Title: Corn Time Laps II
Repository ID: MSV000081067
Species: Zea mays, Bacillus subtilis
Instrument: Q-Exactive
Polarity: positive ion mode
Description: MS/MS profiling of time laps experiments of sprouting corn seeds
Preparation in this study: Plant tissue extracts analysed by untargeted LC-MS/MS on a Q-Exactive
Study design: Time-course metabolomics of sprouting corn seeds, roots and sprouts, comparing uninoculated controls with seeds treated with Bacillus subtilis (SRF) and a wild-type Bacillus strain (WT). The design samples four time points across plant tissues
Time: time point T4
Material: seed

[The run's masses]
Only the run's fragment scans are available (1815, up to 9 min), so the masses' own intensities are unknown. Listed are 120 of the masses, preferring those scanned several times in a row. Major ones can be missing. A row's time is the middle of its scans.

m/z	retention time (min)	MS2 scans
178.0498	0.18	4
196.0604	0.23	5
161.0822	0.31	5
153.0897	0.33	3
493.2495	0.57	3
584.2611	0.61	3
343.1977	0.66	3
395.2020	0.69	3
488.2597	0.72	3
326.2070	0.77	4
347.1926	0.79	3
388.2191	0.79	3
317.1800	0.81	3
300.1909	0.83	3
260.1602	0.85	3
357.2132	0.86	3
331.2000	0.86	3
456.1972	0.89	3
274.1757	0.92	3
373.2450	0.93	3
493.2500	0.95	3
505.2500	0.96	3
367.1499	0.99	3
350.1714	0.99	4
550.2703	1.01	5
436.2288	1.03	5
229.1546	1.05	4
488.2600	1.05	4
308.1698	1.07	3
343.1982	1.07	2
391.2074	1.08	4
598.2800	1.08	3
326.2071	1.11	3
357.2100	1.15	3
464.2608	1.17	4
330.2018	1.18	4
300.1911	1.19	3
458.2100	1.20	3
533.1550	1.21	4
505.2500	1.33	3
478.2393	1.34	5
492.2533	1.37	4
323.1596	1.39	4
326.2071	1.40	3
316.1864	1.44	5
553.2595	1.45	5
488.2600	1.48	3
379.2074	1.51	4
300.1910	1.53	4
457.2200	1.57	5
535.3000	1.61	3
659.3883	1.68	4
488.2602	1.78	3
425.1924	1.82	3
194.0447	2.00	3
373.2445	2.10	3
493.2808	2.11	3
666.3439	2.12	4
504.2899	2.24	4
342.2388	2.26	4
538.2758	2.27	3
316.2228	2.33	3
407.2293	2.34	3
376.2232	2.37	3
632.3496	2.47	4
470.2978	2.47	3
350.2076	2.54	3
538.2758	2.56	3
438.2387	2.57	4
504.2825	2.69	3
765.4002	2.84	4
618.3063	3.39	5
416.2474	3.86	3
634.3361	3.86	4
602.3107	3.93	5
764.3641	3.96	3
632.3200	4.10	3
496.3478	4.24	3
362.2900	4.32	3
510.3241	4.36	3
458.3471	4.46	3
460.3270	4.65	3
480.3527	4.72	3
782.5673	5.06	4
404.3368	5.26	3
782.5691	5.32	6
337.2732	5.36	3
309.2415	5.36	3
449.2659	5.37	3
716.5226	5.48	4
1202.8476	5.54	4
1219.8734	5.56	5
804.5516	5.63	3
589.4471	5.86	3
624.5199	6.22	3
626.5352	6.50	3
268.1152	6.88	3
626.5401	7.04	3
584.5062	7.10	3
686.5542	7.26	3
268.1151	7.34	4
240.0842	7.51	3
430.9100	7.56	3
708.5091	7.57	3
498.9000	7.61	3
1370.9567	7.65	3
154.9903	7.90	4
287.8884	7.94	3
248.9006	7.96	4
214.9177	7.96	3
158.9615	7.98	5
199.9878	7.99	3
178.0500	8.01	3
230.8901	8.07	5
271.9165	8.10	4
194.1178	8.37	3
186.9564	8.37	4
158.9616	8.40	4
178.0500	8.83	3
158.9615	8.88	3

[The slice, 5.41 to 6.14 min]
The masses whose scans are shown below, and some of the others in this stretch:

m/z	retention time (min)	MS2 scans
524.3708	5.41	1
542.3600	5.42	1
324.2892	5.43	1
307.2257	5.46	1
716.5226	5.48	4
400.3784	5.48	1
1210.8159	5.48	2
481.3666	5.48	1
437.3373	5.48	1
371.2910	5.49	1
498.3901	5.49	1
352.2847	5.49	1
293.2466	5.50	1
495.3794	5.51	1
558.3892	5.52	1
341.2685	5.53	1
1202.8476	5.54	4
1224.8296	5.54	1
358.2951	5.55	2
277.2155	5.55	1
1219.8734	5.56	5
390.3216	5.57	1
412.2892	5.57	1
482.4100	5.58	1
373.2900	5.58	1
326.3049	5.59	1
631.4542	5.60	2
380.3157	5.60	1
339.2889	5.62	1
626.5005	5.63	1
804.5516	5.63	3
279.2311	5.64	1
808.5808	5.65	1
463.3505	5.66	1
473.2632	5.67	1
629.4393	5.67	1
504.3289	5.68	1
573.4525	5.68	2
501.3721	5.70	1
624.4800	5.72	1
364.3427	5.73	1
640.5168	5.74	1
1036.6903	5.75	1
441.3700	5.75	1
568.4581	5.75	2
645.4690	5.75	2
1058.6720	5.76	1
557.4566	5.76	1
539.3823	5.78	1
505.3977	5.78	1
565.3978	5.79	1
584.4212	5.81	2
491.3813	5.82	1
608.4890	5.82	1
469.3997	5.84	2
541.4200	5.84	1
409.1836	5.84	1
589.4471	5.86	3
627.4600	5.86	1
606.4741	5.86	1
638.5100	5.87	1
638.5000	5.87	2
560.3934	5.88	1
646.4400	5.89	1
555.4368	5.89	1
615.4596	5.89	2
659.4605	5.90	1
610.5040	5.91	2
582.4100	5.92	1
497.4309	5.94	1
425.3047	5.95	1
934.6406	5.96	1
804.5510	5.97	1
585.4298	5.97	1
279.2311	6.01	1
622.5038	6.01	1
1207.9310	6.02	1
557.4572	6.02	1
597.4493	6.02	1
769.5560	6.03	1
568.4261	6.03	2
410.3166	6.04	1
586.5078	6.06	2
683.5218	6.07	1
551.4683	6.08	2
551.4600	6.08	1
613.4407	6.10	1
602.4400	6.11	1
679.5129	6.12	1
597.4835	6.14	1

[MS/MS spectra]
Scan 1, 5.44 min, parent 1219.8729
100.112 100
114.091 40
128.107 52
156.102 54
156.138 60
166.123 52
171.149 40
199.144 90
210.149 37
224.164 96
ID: Likely formula C62H111N11O12 ([M+NH4]+, ion C62H115N12O12+). (p = 1.00).
Peak formulas, by exact mass: m/z 100.112 C6H14N+ | m/z 114.091 C6H12NO+ | m/z 128.107 C7H14NO+ | m/z 156.102 C8H14NO2+ | m/z 156.138 C9H18NO+ | m/z 166.123 C10H16NO+ | m/z 171.149 C9H19N2O+ | m/z 199.144 C10H19N2O2+ | m/z 210.149 C12H20NO2+ | m/z 224.164 C13H22NO2+

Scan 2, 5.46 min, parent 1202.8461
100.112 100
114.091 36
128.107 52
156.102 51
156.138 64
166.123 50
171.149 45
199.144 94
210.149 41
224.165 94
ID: Elutes with scan 1, and together they fit one molecule, C62H111N11O12, as [M+NH4]+ there and [M+H]+ here. That would make the ion C62H112N11O12+.
Peak formulas, by exact mass: m/z 100.112 C6H14N+ | m/z 114.091 C6H12NO+ | m/z 128.107 C7H14NO+ | m/z 156.102 C8H14NO2+ | m/z 156.138 C9H18NO+ | m/z 166.123 C10H16NO+ | m/z 171.149 C9H19N2O+ | m/z 199.144 C10H19N2O2+ | m/z 210.149 C12H20NO2+ | m/z 224.165 C13H22NO2+

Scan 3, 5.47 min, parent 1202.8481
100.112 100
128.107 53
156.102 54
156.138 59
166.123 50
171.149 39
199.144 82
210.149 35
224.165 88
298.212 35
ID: Elutes with scan 1, and the two masses fit one molecule, C62H111N11O12, as [M+NH4]+ there and [M+H]+ here. So this ion is probably C62H112N11O12+.
Peak formulas, by exact mass: m/z 100.112 C6H14N+ | m/z 128.107 C7H14NO+ | m/z 156.102 C8H14NO2+ | m/z 156.138 C9H18NO+ | m/z 166.123 C10H16NO+ | m/z 171.149 C9H19N2O+ | m/z 199.144 C10H19N2O2+ | m/z 210.149 C12H20NO2+ | m/z 224.165 C13H22NO2+ | m/z 298.212 C15H28N3O3+

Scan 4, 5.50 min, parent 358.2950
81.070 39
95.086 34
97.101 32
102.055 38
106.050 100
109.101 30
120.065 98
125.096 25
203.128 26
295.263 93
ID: Ion formula C20H40NO4+; adduct and structure open. (p = 1.00).
Peak formulas, by exact mass: m/z 81.070 C6H9+ | m/z 95.086 C7H11+ | m/z 97.101 C7H13+ | m/z 102.055 C4H8NO2+ | m/z 106.050 C3H8NO3+ | m/z 109.101 C8H13+ | m/z 120.065 C4H10NO3+ | m/z 125.096 C8H13O+ | m/z 203.128 C10H19O4+ | m/z 295.263 C19H35O2+ (CH5NO2 lost)

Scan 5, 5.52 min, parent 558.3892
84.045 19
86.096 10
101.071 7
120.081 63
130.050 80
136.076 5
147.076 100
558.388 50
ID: Ion formula C32H52N3O5+; adduct and structure open. (p = 0.99). Class: Carboxylic acids and derivatives.
Peak formulas, by exact mass: m/z 84.045 C4H6NO+ | m/z 86.096 C5H12N+ | m/z 101.071 C4H9N2O+ | m/z 120.081 C8H10N+ | m/z 130.050 C5H8NO3+ | m/z 136.076 C8H10NO+ | m/z 147.076 C5H11N2O3+ | m/z 558.388 precursor

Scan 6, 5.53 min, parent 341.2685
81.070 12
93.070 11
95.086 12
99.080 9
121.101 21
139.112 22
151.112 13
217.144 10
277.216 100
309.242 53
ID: Likely formula C20H36O4 ([M+H]+, ion C20H37O4+). (p = 0.97).
Peak formulas, by exact mass: m/z 81.070 C6H9+ | m/z 93.070 C7H9+ | m/z 95.086 C7H11+ | m/z 99.080 C6H11O+ | m/z 121.101 C9H13+ | m/z 139.112 C9H15O+ | m/z 151.112 C10H15O+ | m/z 217.144 C11H21O4+ | m/z 277.216 C18H29O2+ | m/z 309.242 C19H33O3+ (CH4O lost)

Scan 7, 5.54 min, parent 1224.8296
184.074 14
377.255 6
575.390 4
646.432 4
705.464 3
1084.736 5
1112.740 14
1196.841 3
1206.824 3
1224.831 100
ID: Appears at about the same time as scan 1, and together they fit one molecule, C62H111N11O12, as [M+NH4]+ there and [M+Na]+ here. From this scan alone: Precursor loses H2O to 1206.824.

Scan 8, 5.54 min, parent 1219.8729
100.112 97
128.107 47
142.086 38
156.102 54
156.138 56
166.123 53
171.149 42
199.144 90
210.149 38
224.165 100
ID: Likely formula C62H111N11O12 ([M+NH4]+, ion C62H115N12O12+). (p = 1.00).
Peak formulas, by exact mass: m/z 100.112 C6H14N+ | m/z 128.107 C7H14NO+ | m/z 142.086 C7H12NO2+ | m/z 156.102 C8H14NO2+ | m/z 156.138 C9H18NO+ | m/z 166.123 C10H16NO+ | m/z 171.149 C9H19N2O+ | m/z 199.144 C10H19N2O2+ | m/z 210.149 C12H20NO2+ | m/z 224.165 C13H22NO2+

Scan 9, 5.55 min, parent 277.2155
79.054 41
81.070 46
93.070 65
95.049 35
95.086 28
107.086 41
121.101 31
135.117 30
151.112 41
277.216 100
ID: Ion formula C18H29O2+; adduct and structure open. (p = 1.00).
Peak formulas, by exact mass: m/z 79.054 C6H7+ | m/z 81.070 C6H9+ | m/z 93.070 C7H9+ | m/z 95.049 C6H7O+ | m/z 95.086 C7H11+ | m/z 107.086 C8H11+ | m/z 121.101 C9H13+ | m/z 135.117 C10H15+ | m/z 151.112 C10H15O+ | m/z 277.216 precursor

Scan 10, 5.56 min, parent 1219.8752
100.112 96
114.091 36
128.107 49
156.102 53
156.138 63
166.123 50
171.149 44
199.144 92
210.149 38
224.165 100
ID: Likely formula C62H111N11O12 ([M+NH4]+, ion C62H115N12O12+). (p = 1.00).
Peak formulas, by exact mass: m/z 100.112 C6H14N+ | m/z 114.091 C6H12NO+ | m/z 128.107 C7H14NO+ | m/z 156.102 C8H14NO2+ | m/z 156.138 C9H18NO+ | m/z 166.123 C10H16NO+ | m/z 171.149 C9H19N2O+ | m/z 199.144 C10H19N2O2+ | m/z 210.149 C12H20NO2+ | m/z 224.165 C13H22NO2+

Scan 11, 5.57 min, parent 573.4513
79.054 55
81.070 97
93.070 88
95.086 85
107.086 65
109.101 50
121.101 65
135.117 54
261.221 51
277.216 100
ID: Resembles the [M+H]+ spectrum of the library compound (CC(=O)OC(C)(C)C1CCC(C)(C2CCC3(C)C2CCC2C4(C)CCC(O)C(C)(C)C4CCC23C)O1, m/z 503.4095); the precursor differs by +C4H6O. Ion C36H61O5+, neutral C36H60O5. The link is tentative.
Peak formulas, by exact mass: m/z 81.070 C6H9+ | m/z 93.070 C7H9+ | m/z 95.086 C7H11+ | m/z 107.086 C8H11+ | m/z 109.101 C8H13+ | m/z 121.101 C9H13+ | m/z 135.117 C10H15+ | m/z 261.221 C18H29O+ | m/z 277.216 C18H29O2+

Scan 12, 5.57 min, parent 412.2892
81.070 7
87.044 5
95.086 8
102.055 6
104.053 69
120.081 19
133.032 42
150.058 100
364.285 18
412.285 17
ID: Level 3: C23H41NO3S | [M+H]+ | FA 18:2 amide of methionine or isomer.
Peak formulas, by exact mass: m/z 81.070 C6H9+ | m/z 95.086 C7H11+ | m/z 102.055 C4H8NO2+ | m/z 104.053 C4H10NS+ | m/z 133.032 C5H9O2S+ | m/z 150.058 C5H12NO2S+ | m/z 364.285 C22H38NO3+ (CH4S lost) | m/z 412.285 precursor

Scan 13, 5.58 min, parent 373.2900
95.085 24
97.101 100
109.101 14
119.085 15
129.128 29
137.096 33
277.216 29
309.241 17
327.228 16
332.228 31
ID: Fragments with one fitting formula: 137.096 C9H13O+, 129.128 C8H17O+, 119.085 C9H11+, 109.101 C8H13+, 97.101 C7H13+, 95.085 C7H11+.

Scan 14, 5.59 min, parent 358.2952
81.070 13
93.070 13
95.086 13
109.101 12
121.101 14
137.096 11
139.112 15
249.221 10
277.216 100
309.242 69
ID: Elutes with scan 6, and together they fit one molecule, C20H36O4, as [M+H]+ there and [M+NH4]+ here. The ion is then C20H40NO4+.
Peak formulas, by exact mass: m/z 81.070 C6H9+ | m/z 93.070 C7H9+ | m/z 95.086 C7H11+ | m/z 109.101 C8H13+ | m/z 121.101 C9H13+ | m/z 137.096 C9H13O+ | m/z 139.112 C9H15O+ | m/z 249.221 C17H29O+ | m/z 277.216 C18H29O2+ | m/z 309.242 C19H33O3+

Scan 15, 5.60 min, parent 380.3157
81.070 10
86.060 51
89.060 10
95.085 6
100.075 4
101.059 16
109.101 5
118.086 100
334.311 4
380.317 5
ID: C23H41NO3, [M+H]+: FA 18:2 amide of valine or an isomer (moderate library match). The chain is known only by its carbons and double bonds.
Peak formulas, by exact mass: m/z 81.070 C6H9+ | m/z 86.060 C4H8NO+ | m/z 95.085 C7H11+ | m/z 109.101 C8H13+ | m/z 118.086 C5H12NO2+ | m/z 334.311 C22H40NO+ (CH2O2 lost) | m/z 380.317 precursor

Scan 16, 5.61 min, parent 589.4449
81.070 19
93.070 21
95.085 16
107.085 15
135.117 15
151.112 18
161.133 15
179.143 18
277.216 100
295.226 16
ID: Ion formula C36H61O6+; adduct and structure open. (p = 0.99).
Peak formulas, by exact mass: m/z 81.070 C6H9+ | m/z 93.070 C7H9+ | m/z 95.085 C7H11+ | m/z 107.085 C8H11+ | m/z 135.117 C10H15+ | m/z 151.112 C10H15O+ | m/z 161.133 C12H17+ | m/z 179.143 C12H19O+ | m/z 277.216 C18H29O2+ | m/z 295.226 C18H31O3+

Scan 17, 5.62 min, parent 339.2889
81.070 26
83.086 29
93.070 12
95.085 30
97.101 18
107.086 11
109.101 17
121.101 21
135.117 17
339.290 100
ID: Ion formula C21H39O3+; adduct and structure open. May be an in-source fragment. (p = 1.00).
Peak formulas, by exact mass: m/z 81.070 C6H9+ | m/z 83.086 C6H11+ | m/z 93.070 C7H9+ | m/z 95.085 C7H11+ | m/z 97.101 C7H13+ | m/z 107.086 C8H11+ | m/z 109.101 C8H13+ | m/z 121.101 C9H13+ | m/z 135.117 C10H15+ | m/z 339.290 precursor

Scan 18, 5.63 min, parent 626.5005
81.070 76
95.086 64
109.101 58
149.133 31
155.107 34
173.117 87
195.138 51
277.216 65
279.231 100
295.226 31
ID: Likely formula C36H64O7 ([M+NH4]+, ion C36H68NO7+). (p = 0.93). Class: Fatty Acyls.
Peak formulas, by exact mass: m/z 81.070 C6H9+ | m/z 95.086 C7H11+ | m/z 109.101 C8H13+ | m/z 149.133 C11H17+ | m/z 155.107 C9H15O2+ | m/z 173.117 C9H17O3+ | m/z 195.138 C12H19O2+ | m/z 277.216 C18H29O2+ | m/z 279.231 C18H31O2+ | m/z 295.226 C18H31O3+

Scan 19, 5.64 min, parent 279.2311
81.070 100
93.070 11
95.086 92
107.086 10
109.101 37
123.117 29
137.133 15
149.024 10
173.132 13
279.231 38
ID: C18H30O2, seen as [M+H]+: FA 18:3. The chain is known only by its carbons and double bonds.
Peak formulas, by exact mass: m/z 81.070 C6H9+ | m/z 93.070 C7H9+ | m/z 95.086 C7H11+ | m/z 107.086 C8H11+ | m/z 109.101 C8H13+ | m/z 123.117 C9H15+ | m/z 137.133 C10H17+ | m/z 279.231 precursor

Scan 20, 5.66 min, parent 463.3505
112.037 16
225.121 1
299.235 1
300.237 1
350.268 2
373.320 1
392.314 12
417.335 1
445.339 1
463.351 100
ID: Likely formula C25H48N2O4 ([M+Na]+, ion C25H48N2NaO4+). (p = 0.99).
Candidates for C25H48N2O4 [M+Na]+, with the chance of each: CCCCCCCCCCCCCCCC(=O)NC(C(=O)NC(C)C(=O)O)C(C)CC (in silico), p=0.07 | CCCCCCCCCCCCCCCC(=O)NC(CC(C)C)C(=O)NC(C)C(=O)O (in silico), p=0.06 | none of these, p=0.87
Peak formulas, by exact mass: m/z 112.037 C3H7NNaO2+ | m/z 225.121 C9H18N2NaO3+ | m/z 299.235 C19H32NaO+ | m/z 392.314 C22H43NNaO3+ (C3H5NO lost) | m/z 445.339 C25H46N2NaO3+ (H2O lost) | m/z 463.351 precursor

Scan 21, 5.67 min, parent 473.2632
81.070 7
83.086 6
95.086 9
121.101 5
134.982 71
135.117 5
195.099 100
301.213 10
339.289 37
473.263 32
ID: [M+Na]+ of C22H43O7P; a weak lead is CCCCCCCCC=CCCCCCCCC(=O)OCC(O)COP(=O)(O)OC or something close to it. (p = 0.51).
Candidates for C22H43O7P [M+Na]+, with the chance of each: CCCCCCCCC=CCCCCCCCC(=O)OCC(O)COP(=O)(O)OC, p=0.35 | CCCCCCCCC=CCCCCCCCC(=O)OC(CO)COP(=O)(O)OC, p=0.25 | none of these, p=0.40
Peak formulas, by exact mass: m/z 81.070 C6H9+ | m/z 83.086 C6H11+ | m/z 95.086 C7H11+ | m/z 121.101 C9H13+ | m/z 134.982 CH5NaO4P+ | m/z 135.117 C10H15+ | m/z 195.099 C9H16NaO3+ | m/z 339.289 C21H39O3+ | m/z 473.263 precursor

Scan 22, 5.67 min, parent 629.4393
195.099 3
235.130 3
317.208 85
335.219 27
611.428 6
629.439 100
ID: Likely formula C36H62O7 ([M+Na]+, ion C36H62NaO7+). (p = 0.87).
Peak formulas, by exact mass: m/z 317.208 C18H30NaO3+ | m/z 335.219 C18H32NaO4+ | m/z 611.428 C36H60NaO6+ (H2O lost) | m/z 629.439 precursor

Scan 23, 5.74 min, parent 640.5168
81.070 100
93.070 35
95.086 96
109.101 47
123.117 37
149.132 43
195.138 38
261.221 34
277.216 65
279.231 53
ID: Best ion formula, uncertain: C37H70NO7+. Another ion of the same compound would help confirm this. (p = 0.64).
Peak formulas, by exact mass: m/z 81.070 C6H9+ | m/z 93.070 C7H9+ | m/z 95.086 C7H11+ | m/z 109.101 C8H13+ | m/z 123.117 C9H15+ | m/z 149.132 C11H17+ | m/z 195.138 C12H19O2+ | m/z 261.221 C18H29O+ | m/z 277.216 C18H29O2+ | m/z 279.231 C18H31O2+

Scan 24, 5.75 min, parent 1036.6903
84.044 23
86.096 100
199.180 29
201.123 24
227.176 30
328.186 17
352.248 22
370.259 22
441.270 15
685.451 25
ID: Likely formula C53H93N7O13 ([M+H]+, ion C53H94N7O13+). (p = 1.00).
Peak formulas, by exact mass: m/z 84.044 C4H6NO+ | m/z 86.096 C5H12N+ | m/z 199.180 C11H23N2O+ | m/z 201.123 C9H17N2O3+ | m/z 227.176 C12H23N2O2+ | m/z 328.186 C15H26N3O5+

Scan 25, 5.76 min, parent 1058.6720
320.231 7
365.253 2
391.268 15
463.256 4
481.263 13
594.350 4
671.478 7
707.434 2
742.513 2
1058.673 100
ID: Comes out with scan 24, and together they fit one molecule, C53H93N7O13, as [M+H]+ there and [M+Na]+ here. That would make the ion C53H93N7NaO13+.
Candidates for C53H93N7O13 [M+Na]+, with the chance of each: Surfactin C, CC(C)CCCCCCCCCC1CC(O)=NC(CCC(=O)O)C(O)=NC(CC(C)C)C(O)=NC(CC(C)C)C(O)=NC(C(C)C)C(O)=NC(CC(=O)O)C(O)=NC(CC(C)C)C(O)=NC(CC(C)C)C(=O)O1, p=0.18 | CC(C)CCCCCCCCCCC1OC(=O)C(CC(C)C)NC(=O)C(CC(C)C)NC(=O)C(CC(=O)O)NC(=O)C(C(C)C)NC(=O)C(CC(C)C)NC(=O)C(CC(C)C)NC(=O)C(CCC(=O)O)NC1=O, p=0.10 | CCCCCCCCCCCCC1CC(=O)NC(CCC(=O)O)C(=O)NC(CC(C)C)C(=O)NC(CC(C)C)C(=O)NC(C(C)C)C(=O)NC(CC(=O)O)C(=O)NC(CC(C)C)C(=O)NC(CC(C)C)C(=O)O1, p=0.07 | CCC(C)CCCCCCCCC1CC(O)=NC(CCC(=O)O)C(O)=NC(CC(C)C)C(O)=NC(CC(C)C)C(O)=NC(C(C)C)C(O)=NC(CC(=O)O)C(O)=NC(CC(C)C)C(O)=NC(CC(C)C)C(=O)O1, p=0.06 | CCC(C)CCCCCCCCC1CC(=O)NC(CCC(=O)O)C(=O)NC(CC(C)C)C(=O)NC(CC(C)C)C(=O)NC(C(C)C)C(=O)NC(CC(=O)O)C(=O)NC(CC(C)C)C(=O)NC(C(C)CC)C(=O)O1, p=0.05 | none of these, p=0.54
Peak formulas, by exact mass: m/z 320.231 C16H31N3NaO2+ | m/z 1058.673 precursor

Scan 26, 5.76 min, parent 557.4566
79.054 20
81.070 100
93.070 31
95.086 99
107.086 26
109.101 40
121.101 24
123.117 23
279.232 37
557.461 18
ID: Ion formula C36H61O4+; adduct and structure open. (p = 1.00).
Peak formulas, by exact mass: m/z 79.054 C6H7+ | m/z 81.070 C6H9+ | m/z 93.070 C7H9+ | m/z 95.086 C7H11+ | m/z 107.086 C8H11+ | m/z 109.101 C8H13+ | m/z 121.101 C9H13+ | m/z 123.117 C9H15+ | m/z 279.232 C18H31O2+ | m/z 557.461 precursor

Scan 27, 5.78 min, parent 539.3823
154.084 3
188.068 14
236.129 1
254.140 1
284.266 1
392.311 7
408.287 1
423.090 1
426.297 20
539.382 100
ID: Likely formula C31H52N2O4 ([M+Na]+, ion C31H52N2NaO4+). (p = 0.99).
Candidates for C31H52N2O4 [M+Na]+, with the chance of each: CCCCCCCCCCCCCCCC(=O)NC(C(=O)NC(Cc1ccccc1)C(=O)O)C(C)CC (in silico), p=0.05 | CCCCCCCCCCCCCCCC(=O)NC(CC(C)C)C(=O)NC(Cc1ccccc1)C(=O)O (in silico), p=0.03 | CCCCCCCCCCCCCCCC(=O)NC(Cc1ccccc1)C(=O)NC(CC(C)C)C(=O)O (in silico), p=0.03 | none of these, p=0.89
Peak formulas, by exact mass: m/z 154.084 C6H13NNaO2+ | m/z 188.068 C9H11NNaO2+ | m/z 236.129 C13H18NO3+ | m/z 408.287 C25H39NNaO2+ | m/z 426.297 C25H41NNaO3+ | m/z 539.382 precursor

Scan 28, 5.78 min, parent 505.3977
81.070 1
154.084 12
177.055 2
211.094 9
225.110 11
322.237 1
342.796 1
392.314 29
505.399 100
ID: Likely formula C28H54N2O4 ([M+Na]+, ion C28H54N2NaO4+). (p = 0.95).
Peak formulas, by exact mass: m/z 154.084 C6H13NNaO2+ | m/z 177.055 C10H9O3+ | m/z 211.094 C9H16NaO4+ | m/z 225.110 C10H18NaO4+ | m/z 392.314 C22H43NNaO3+ | m/z 505.399 precursor

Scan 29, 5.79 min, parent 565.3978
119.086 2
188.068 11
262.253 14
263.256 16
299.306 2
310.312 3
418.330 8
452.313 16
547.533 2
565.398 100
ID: Fragments with one fitting formula: 119.086 C9H11+.

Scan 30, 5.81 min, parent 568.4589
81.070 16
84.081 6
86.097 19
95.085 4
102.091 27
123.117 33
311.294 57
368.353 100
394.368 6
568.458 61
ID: Likely formula C33H61NO6 ([M+H]+, ion C33H62NO6+). (p = 0.97).
Candidates for C33H61NO6 [M+H]+, with the chance of each: CCCCCCCCCCCCCCCCCC(=O)OCCN1C(C)(C)CC(OC(=O)CCC(=O)O)CC1(C)C (in silico), p=0.22 | none of these, p=0.78
Peak formulas, by exact mass: m/z 81.070 C6H9+ | m/z 84.081 C5H10N+ | m/z 86.097 C5H12N+ | m/z 95.085 C7H11+ | m/z 102.091 C5H12NO+ | m/z 123.117 C9H15+ | m/z 311.294 C20H39O2+ | m/z 368.353 C23H46NO2+ | m/z 394.368 C25H48NO2+ | m/z 568.458 precursor

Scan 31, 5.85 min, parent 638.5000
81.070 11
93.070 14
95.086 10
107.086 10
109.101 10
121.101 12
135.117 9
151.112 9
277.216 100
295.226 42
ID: Candidate ion formulas, none certain: C37H68NO7+, score 0.61. If C37H68NO7+: assigned product ions: 295.226 C18H31O3+, 277.216 C18H29O2+, 151.112 C10H15O+, 135.117 C10H15+, 121.101 C9H13+, 109.101 C8H13+, 107.086 C8H11+, 95.086 C7H11+, 93.070 C7H9+, 81.070 C6H9+.

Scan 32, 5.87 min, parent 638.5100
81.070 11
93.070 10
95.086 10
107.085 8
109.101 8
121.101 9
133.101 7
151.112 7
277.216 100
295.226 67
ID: Candidate ion formulas, none certain: C34H73NO7P+, score 0.13; C36H68N3O6+, score 0.10. Fragments with one fitting formula: 151.112 C10H15O+, 133.101 C10H13+, 121.101 C9H13+, 109.101 C8H13+, 107.085 C8H11+, 95.086 C7H11+, 93.070 C7H9+, 81.070 C6H9+.

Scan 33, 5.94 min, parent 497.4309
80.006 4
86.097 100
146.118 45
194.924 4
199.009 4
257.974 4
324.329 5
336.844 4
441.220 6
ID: Likely formula C29H56N2O4 ([M+H]+, ion C29H57N2O4+). (p = 0.92).
Peak formulas, by exact mass: m/z 86.097 C5H12N+ | m/z 146.118 C7H16NO2+

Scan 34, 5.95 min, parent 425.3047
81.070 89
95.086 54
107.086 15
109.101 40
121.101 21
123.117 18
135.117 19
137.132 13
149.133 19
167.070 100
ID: Likely formula C28H40O3 ([M+H]+, ion C28H41O3+). (p = 0.91).
Candidates for C28H40O3 [M+H]+, with the chance of each: COC1=CC(=O)C(C)=C(CC=C(C)CCC=C(C)CCC=C(C)CCC=C(C)C)C1=O, p=0.45 | COC1=CC(=O)C(CC=C(C)CCC=C(C)CCC=C(C)CCC=C(C)C)=C(C)C1=O (in silico), p=0.03 | none of these, p=0.52
Peak formulas, by exact mass: m/z 81.070 C6H9+ | m/z 95.086 C7H11+ | m/z 107.086 C8H11+ | m/z 109.101 C8H13+ | m/z 121.101 C9H13+ | m/z 123.117 C9H15+ | m/z 135.117 C10H15+ | m/z 137.132 C10H17+ | m/z 149.133 C11H17+ | m/z 167.070 C9H11O3+

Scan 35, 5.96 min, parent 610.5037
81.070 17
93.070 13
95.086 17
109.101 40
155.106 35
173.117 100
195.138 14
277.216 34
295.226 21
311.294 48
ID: Likely formula C36H64O6 ([M+NH4]+, ion C36H68NO6+). (p = 0.97). Class: Fatty Acyls.
Peak formulas, by exact mass: m/z 81.070 C6H9+ | m/z 93.070 C7H9+ | m/z 95.086 C7H11+ | m/z 109.101 C8H13+ | m/z 155.106 C9H15O2+ | m/z 173.117 C9H17O3+ | m/z 195.138 C12H19O2+ | m/z 277.216 C18H29O2+ | m/z 295.226 C18H31O3+ | m/z 311.294 C20H39O2+

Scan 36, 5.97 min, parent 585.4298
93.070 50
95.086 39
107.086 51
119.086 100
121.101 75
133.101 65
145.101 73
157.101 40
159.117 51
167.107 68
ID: [M+H]+ of C40H56O3. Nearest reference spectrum Antheraxanthin, CC(C=CC=C(C)C=CC1=C(C)CC(O)CC1(C)C)=CC=CC=C(C)C=CC=C(C)C=CC12OC1(C)CC(O)CC2(C)C; the fit is partial, so an isomer is as likely.
Peak formulas, by exact mass: m/z 93.070 C7H9+ | m/z 95.086 C7H11+ | m/z 107.086 C8H11+ | m/z 119.086 C9H11+ | m/z 121.101 C9H13+ | m/z 133.101 C10H13+ | m/z 145.101 C11H13+ | m/z 157.101 C12H13+ | m/z 159.117 C12H15+

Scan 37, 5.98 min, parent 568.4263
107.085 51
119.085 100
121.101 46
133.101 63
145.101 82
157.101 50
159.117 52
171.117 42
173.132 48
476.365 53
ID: Candidate ion formulas, none certain: C38H54N3O+, score 0.27. Fragments with one fitting formula: 173.132 C13H17+, 171.117 C13H15+, 159.117 C12H15+, 157.101 C12H13+, 145.101 C11H13+, 133.101 C10H13+, 121.101 C9H13+, 119.085 C9H11+, 107.085 C8H11+.

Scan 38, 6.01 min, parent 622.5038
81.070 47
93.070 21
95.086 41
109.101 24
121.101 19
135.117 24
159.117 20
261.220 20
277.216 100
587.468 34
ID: Best ion formula, uncertain: C37H68NO6+. (p = 0.52).
Candidates for C37H64O6 [M+NH4]+, with the chance of each: CCCCCC1OC1CC=CCCCCCCCC(=O)OCOC(=O)CCCCCCCC=CCC1OC1CCCCC, p=0.22 | none of these, p=0.78
Peak formulas, by exact mass: m/z 81.070 C6H9+ | m/z 93.070 C7H9+ | m/z 95.086 C7H11+ | m/z 109.101 C8H13+ | m/z 121.101 C9H13+ | m/z 135.117 C10H15+ | m/z 159.117 C12H15+ | m/z 261.220 C18H29O+ | m/z 277.216 C18H29O2+ | m/z 587.468 C37H63O5+ (H2O + NH3 lost)

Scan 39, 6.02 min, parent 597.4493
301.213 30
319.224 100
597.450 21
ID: Best ion formula, uncertain: C36H62NaO5+. A better scan would help confirm this. (p = 0.70).
Peak formulas, by exact mass: m/z 301.213 C18H30NaO2+ | m/z 319.224 C18H32NaO3+ | m/z 597.450 precursor

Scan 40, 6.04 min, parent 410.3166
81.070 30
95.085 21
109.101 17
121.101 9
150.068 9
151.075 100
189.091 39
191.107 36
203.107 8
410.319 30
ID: The ion is best explained as C28H42O2+.
Peak formulas, by exact mass: m/z 81.070 C6H9+ | m/z 95.085 C7H11+ | m/z 109.101 C8H13+ | m/z 121.101 C9H13+ | m/z 151.075 C9H11O2+ | m/z 189.091 C12H13O2+ | m/z 191.107 C12H15O2+ | m/z 203.107 C13H15O2+ | m/z 410.319 precursor

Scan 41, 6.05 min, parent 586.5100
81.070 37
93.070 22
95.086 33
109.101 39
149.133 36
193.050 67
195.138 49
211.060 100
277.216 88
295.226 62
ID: Fragments with one fitting formula: 149.133 C11H17+, 109.101 C8H13+, 95.086 C7H11+, 93.070 C7H9+, 81.070 C6H9+.

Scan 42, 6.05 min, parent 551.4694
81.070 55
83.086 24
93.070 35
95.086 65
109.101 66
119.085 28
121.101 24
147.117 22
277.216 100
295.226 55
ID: Best ion formula, uncertain: C34H63O5+. (p = 0.68).
Peak formulas, by exact mass: m/z 81.070 C6H9+ | m/z 83.086 C6H11+ | m/z 93.070 C7H9+ | m/z 95.086 C7H11+ | m/z 109.101 C8H13+ | m/z 119.085 C9H11+ | m/z 121.101 C9H13+ | m/z 147.117 C11H15+ | m/z 277.216 C18H29O2+ | m/z 295.226 C18H31O3+

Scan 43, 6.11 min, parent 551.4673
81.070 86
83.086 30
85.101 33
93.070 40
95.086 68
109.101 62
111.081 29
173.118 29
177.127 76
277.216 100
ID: Best ion formula, uncertain: C34H63O5+. (p = 0.68).
Peak formulas, by exact mass: m/z 81.070 C6H9+ | m/z 83.086 C6H11+ | m/z 85.101 C6H13+ | m/z 93.070 C7H9+ | m/z 95.086 C7H11+ | m/z 109.101 C8H13+ | m/z 111.081 C7H11O+ | m/z 173.118 C9H17O3+ | m/z 177.127 C12H17O+ | m/z 277.216 C18H29O2+

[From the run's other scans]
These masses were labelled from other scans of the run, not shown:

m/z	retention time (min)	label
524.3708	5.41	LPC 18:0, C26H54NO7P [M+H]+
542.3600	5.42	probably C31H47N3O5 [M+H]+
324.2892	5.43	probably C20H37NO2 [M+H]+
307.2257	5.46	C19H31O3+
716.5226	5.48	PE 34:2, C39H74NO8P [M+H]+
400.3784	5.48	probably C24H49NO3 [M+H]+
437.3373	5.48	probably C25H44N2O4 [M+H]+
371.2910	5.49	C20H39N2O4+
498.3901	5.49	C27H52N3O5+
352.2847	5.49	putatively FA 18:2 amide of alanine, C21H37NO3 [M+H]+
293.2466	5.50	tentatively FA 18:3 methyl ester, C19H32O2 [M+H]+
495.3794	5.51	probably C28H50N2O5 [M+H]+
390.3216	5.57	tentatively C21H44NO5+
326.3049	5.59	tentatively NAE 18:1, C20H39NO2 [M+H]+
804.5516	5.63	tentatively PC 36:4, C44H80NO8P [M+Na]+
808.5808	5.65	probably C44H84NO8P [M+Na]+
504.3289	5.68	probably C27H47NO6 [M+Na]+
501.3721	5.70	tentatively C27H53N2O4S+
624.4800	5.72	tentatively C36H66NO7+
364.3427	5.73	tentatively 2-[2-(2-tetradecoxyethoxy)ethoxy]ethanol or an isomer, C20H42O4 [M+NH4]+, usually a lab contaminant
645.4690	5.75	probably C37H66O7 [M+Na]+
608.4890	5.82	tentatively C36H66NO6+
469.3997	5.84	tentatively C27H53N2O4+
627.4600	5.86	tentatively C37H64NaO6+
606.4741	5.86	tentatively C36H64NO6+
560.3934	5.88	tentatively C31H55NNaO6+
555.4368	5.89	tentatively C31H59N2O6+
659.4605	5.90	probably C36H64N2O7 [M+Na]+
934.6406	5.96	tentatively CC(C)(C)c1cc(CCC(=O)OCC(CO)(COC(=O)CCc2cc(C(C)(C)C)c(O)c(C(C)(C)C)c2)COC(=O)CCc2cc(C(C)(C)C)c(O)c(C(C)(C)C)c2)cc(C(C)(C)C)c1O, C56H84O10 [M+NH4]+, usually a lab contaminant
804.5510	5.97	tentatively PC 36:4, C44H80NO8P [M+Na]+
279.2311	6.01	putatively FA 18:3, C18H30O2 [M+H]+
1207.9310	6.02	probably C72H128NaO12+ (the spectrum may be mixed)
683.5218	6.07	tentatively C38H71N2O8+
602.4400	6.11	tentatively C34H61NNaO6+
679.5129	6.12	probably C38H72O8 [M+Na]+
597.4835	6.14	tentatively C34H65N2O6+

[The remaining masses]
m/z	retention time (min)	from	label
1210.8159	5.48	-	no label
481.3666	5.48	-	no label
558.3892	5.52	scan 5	C32H52N3O5+
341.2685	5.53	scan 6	probably C20H36O4 [M+H]+
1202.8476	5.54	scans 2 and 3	probably C62H111N11O12 [M+H]+
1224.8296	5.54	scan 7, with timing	probably [M+Na]+ of the molecule that gives 1202.8476 (C62H111N11O12)
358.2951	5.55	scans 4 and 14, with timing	probably [M+NH4]+ of the molecule that gives 341.2685 (C20H36O4)
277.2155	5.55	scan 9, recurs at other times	C18H29O2+ (perhaps background, or a peak's tail)
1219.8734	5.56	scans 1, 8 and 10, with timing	probably [M+NH4]+ of the molecule that gives 1202.8476 (C62H111N11O12)
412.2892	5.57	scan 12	tentatively FA 18:2 amide of methionine or an isomer, C23H41NO3S [M+H]+
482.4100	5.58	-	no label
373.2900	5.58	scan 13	no label
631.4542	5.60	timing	probably [M+Na]+ of the molecule that gives 626.5005 (C36H64O7)
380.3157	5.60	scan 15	tentatively FA 18:2 amide of valine or an isomer, C23H41NO3 [M+H]+
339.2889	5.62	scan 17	C21H39O3+
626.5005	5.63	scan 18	probably C36H64O7 [M+NH4]+
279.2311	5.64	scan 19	putatively FA 18:3, C18H30O2 [M+H]+
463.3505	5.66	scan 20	probably C25H48N2O4 [M+Na]+
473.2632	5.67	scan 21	tentatively CCCCCCCCC=CCCCCCCCC(=O)OCC(O)COP(=O)(O)OC or an isomer, C22H43O7P [M+Na]+
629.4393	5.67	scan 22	probably C36H62O7 [M+Na]+
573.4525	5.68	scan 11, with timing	probably [M+H-2H2O]+ of the molecule that gives 626.5005 (C36H64O7)
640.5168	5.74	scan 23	tentatively C37H70NO7+
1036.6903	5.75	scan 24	probably C53H93N7O13 [M+H]+
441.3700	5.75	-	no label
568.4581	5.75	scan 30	probably C33H61NO6 [M+H]+
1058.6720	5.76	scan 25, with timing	probably [M+Na]+ of the molecule that gives 1036.6903 (C53H93N7O13)
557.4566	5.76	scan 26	C36H61O4+
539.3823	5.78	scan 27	probably C31H52N2O4 [M+Na]+
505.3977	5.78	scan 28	probably C28H54N2O4 [M+Na]+
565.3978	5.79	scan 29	no label
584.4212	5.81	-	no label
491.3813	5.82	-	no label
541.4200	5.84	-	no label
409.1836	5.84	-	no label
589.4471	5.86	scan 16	C36H61O6+
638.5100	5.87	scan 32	no label
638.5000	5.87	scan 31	no label
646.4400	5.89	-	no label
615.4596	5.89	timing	probably [M+Na]+ of the molecule that gives 610.5040 (C36H64O6)
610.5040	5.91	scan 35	probably C36H64O6 [M+NH4]+
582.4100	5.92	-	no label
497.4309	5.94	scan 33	probably C29H56N2O4 [M+H]+
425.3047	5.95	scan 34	probably C28H40O3 [M+H]+
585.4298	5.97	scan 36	tentatively Antheraxanthin or an isomer, C40H56O3 [M+H]+
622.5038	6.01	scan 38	tentatively C37H68NO6+
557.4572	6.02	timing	probably [2M+H]+ of the molecule that gives 279.2311 (putatively FA 18:3)
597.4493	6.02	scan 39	tentatively C36H62NaO5+
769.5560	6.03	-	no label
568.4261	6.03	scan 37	no label
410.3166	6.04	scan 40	C28H42O2+
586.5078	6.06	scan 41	no label
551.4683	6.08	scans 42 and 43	tentatively C34H63O5+
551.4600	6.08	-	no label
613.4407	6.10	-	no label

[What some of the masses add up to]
- At 5.53 min, 2 masses probably come from one molecule, C20H36O4: 341.2685 [M+H]+ and 358.2951 [M+NH4]+.
- At 5.54 min, 3 masses probably come from one molecule, C62H111N11O12: 1202.8476 [M+H]+, 1224.8296 [M+Na]+ and 1219.8734 [M+NH4]+.
- At 5.63 min, 3 masses probably come from one molecule, C36H64O7: 626.5005 [M+NH4]+, 631.4542 [M+Na]+ and 573.4525 [M+H-2H2O]+.
- At 5.75 min, 2 masses probably come from one molecule, C53H93N7O13: 1036.6903 [M+H]+ and 1058.6720 [M+Na]+.
- At 5.91 min, 2 masses probably come from one molecule, C36H64O6: 610.5040 [M+NH4]+ and 615.4596 [M+Na]+.
- At 6.01 min, 2 masses probably come from one molecule, putatively FA 18:3 (C18H30O2): 279.2311 [M+H]+ and 557.4572 [2M+H]+.